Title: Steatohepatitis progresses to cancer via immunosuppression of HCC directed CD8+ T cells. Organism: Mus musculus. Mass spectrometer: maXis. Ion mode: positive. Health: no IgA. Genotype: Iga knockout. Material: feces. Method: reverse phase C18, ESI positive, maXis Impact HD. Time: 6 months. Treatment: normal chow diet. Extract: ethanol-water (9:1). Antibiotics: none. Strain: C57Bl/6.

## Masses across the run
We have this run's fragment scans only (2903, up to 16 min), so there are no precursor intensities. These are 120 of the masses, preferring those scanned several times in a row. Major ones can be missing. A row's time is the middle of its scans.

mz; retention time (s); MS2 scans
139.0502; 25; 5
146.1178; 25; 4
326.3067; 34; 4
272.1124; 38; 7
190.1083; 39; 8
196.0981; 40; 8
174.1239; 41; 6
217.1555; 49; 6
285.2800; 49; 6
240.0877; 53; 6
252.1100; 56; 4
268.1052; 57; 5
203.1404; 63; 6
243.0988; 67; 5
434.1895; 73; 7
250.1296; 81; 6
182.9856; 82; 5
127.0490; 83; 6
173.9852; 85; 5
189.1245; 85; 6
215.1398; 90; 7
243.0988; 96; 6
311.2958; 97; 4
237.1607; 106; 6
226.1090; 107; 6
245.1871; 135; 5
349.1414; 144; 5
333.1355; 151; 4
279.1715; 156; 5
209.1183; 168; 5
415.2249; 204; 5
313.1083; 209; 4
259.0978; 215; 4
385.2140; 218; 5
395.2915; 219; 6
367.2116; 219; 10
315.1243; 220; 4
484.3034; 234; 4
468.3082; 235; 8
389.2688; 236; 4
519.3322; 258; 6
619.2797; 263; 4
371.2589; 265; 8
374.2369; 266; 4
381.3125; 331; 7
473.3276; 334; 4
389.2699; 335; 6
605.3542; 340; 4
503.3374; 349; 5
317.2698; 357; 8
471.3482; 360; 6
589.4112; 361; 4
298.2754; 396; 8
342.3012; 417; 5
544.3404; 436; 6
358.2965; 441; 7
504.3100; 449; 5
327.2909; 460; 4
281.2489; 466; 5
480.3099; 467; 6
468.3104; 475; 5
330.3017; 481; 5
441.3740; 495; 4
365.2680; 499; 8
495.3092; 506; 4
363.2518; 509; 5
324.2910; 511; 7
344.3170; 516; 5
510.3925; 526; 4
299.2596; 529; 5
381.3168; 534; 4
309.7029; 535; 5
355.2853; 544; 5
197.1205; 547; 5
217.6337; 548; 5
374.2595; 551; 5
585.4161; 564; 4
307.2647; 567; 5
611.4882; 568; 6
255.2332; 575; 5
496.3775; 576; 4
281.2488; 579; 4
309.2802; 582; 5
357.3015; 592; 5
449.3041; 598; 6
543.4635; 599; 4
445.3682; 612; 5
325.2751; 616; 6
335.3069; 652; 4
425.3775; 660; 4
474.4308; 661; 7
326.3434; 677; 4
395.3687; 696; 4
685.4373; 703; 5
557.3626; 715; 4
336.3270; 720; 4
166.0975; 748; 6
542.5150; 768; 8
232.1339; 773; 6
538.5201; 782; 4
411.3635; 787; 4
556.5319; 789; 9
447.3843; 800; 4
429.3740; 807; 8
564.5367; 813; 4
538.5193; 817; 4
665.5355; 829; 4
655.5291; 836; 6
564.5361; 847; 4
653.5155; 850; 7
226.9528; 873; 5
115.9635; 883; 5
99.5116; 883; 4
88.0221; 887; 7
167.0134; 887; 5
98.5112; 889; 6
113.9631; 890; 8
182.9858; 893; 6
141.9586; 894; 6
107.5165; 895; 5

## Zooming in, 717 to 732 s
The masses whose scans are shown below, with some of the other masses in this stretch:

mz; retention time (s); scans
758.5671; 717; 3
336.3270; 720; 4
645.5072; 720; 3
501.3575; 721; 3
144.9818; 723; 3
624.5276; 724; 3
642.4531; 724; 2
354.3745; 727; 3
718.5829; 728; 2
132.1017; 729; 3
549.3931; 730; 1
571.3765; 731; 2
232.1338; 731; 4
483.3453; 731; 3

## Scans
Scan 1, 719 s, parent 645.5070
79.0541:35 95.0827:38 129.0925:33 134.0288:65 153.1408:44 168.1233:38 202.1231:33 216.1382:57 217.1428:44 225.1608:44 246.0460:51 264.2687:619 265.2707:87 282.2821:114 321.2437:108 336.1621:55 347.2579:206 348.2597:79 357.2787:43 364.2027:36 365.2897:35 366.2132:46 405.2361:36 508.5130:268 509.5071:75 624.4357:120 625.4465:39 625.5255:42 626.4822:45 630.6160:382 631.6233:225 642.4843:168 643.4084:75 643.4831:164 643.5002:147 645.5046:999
Best ion formula, uncertain: C38H70NaO6+. This scan alone may not settle the call. Much of the strong signal is not assigned to this ion.

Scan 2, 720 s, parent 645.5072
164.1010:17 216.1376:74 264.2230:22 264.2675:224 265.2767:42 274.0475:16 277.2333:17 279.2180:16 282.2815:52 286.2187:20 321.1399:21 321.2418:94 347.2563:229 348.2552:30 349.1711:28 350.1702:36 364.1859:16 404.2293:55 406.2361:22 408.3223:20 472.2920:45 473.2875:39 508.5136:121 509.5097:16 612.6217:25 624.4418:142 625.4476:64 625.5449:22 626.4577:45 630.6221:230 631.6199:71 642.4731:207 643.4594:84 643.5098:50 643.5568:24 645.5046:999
Best ion formula, uncertain: C38H70NaO6+. This scan alone may not settle the call.

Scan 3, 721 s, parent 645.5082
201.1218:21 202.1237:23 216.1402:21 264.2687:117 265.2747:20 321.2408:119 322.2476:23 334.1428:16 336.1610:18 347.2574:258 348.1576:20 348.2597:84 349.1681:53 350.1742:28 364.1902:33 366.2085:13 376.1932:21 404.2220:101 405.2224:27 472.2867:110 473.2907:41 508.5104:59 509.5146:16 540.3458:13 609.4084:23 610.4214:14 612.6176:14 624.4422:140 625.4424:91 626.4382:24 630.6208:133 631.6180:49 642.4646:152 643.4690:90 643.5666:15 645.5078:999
Best ion formula, uncertain: C38H70NaO6+. This scan alone may not settle the call.

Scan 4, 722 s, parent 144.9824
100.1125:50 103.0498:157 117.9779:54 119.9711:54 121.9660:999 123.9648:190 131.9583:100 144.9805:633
Likely inorganic or metal-containing ion. Estimated probability 0.80.

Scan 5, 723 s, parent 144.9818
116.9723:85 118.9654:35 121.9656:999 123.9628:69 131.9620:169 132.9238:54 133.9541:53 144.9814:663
Likely inorganic or metal-containing ion. Estimated probability 0.80.

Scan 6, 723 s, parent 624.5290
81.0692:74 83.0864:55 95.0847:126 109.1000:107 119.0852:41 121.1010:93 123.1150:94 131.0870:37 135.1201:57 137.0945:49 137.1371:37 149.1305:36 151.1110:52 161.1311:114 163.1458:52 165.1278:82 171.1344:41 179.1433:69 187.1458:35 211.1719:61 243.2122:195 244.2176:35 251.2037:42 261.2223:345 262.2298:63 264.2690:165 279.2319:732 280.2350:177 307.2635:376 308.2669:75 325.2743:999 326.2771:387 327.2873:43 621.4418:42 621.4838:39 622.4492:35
By mass alone: 165.1278 C11H17O+, 121.1010 C9H13+, 95.0847 C7H11+, 81.0692 C6H9+.

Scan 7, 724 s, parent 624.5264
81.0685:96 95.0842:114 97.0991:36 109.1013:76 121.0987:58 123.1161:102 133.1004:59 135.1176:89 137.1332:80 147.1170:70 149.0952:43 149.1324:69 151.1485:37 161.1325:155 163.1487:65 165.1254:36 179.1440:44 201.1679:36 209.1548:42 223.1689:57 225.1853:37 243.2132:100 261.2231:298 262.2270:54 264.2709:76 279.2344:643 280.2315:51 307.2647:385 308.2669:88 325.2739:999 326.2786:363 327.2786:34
By mass alone: 161.1325 C12H17+, 149.1324 C11H17+, 147.1170 C11H15+, 133.1004 C10H13+, 123.1161 C9H15+, 109.1013 C8H13+.

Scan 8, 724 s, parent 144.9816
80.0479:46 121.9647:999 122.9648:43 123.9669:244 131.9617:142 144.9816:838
Likely inorganic or metal-containing ion. Estimated probability 0.80.

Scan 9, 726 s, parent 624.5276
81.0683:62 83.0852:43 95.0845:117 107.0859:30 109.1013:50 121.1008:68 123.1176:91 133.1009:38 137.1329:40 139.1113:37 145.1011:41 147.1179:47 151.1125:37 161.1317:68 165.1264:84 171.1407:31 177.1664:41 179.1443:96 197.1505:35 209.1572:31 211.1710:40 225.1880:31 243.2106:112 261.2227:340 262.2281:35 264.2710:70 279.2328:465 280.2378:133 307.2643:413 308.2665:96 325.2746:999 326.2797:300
By mass alone: 161.1317 C12H17+, 121.1008 C9H13+.

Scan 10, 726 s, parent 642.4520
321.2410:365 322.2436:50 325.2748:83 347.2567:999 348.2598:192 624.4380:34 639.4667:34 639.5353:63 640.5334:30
Best ion formula, uncertain: C33H66NNaO7P+. This ion alone may not settle the call. Estimated probability 0.63.
Fragment ions:
  321.2410 C20H33O3+
  347.2567 C22H35O3+

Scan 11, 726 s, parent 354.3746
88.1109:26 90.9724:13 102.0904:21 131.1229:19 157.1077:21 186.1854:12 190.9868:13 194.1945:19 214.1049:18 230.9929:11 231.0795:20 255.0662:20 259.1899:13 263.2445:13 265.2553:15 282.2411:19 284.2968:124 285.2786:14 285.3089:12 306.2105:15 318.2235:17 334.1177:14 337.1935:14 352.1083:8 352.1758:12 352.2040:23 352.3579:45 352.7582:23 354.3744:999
Best ion formula, uncertain: C23H48NO+. This scan alone may not settle the call.

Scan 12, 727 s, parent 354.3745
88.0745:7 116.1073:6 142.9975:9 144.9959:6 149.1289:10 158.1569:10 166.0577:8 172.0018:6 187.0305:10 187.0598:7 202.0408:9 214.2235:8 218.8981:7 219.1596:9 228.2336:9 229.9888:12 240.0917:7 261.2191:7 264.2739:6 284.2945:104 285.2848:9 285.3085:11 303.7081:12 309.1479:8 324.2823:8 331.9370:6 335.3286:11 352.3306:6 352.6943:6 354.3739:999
Ion C23H48NO+, likely [M+H]+ of C23H47NO; structure open. Estimated probability 0.82.
Possible structures for C23H47NO [M+H]+ (probability):
  N-(3-methylbutyl)octadecanamide, CCCCCCCCCCCCCCCCCC(=O)NCCC(C)C: 15%
  amylamine-C18:0, CCCCCCCCCCCCCCCCCC(=O)NCCCCC: 8%
  N-nonyltetradecanamide, CCCCCCCCCCCCCC(=O)NCCCCCCCCC: 6%
  other: 71%
Fragment ions:
  116.1073 C6H14NO+
  284.2945 C18H38NO+ loss of C5H10
  354.3739 precursor

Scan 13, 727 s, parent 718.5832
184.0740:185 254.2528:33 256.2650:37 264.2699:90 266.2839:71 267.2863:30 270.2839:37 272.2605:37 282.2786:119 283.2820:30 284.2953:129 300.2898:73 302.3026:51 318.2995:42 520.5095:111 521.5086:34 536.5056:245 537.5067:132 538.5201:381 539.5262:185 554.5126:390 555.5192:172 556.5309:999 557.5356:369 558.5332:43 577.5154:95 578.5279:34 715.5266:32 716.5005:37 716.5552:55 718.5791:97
Ion C40H80NO9+, likely [M+H]+ of C40H79NO9; structure open. Estimated probability 0.80.
Fragment ions:
  266.2839 C18H36N+
  282.2786 C18H36NO+
  284.2953 C18H38NO+
  300.2898 C18H38NO2+
  318.2995 C18H40NO3+
  520.5095 C34H66NO2+
  538.5201 C34H68NO3+
  554.5126 C34H68NO4+
  556.5309 C34H70NO4+
  718.5791 precursor

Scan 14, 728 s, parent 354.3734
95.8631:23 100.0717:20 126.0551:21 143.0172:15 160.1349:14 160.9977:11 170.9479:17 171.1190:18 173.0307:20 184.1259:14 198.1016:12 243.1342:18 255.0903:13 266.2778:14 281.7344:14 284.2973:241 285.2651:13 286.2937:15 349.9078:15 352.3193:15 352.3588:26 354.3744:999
Best ion formula, uncertain: C23H48NO+. This scan alone may not settle the call.

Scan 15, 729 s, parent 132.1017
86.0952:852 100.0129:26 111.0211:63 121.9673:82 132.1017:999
Best ion formula, uncertain: C6H14NO2+. This scan alone may not settle the call.

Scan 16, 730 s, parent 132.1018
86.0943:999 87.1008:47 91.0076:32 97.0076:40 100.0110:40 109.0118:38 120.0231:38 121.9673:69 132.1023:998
Ion formula C6H14NO2+; adduct and structure open. This scan alone may not settle the call.

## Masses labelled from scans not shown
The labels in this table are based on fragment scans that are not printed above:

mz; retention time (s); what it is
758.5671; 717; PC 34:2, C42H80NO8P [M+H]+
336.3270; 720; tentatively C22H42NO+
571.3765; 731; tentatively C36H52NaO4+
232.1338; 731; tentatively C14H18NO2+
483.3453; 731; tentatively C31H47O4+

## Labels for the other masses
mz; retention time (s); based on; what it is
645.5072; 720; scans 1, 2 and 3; tentatively C38H70NaO6+ (the spectrum may be mixed)
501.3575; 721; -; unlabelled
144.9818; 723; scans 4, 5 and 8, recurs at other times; probably an inorganic or metal-containing ion (perhaps background, or a peak's tail)
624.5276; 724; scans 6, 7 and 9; unlabelled
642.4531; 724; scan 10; tentatively C33H66NNaO7P+
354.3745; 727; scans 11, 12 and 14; probably C23H47NO [M+H]+
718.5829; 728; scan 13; probably C40H79NO9 [M+H]+
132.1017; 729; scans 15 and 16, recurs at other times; tentatively C6H14NO2+ (perhaps background, or a peak's tail)
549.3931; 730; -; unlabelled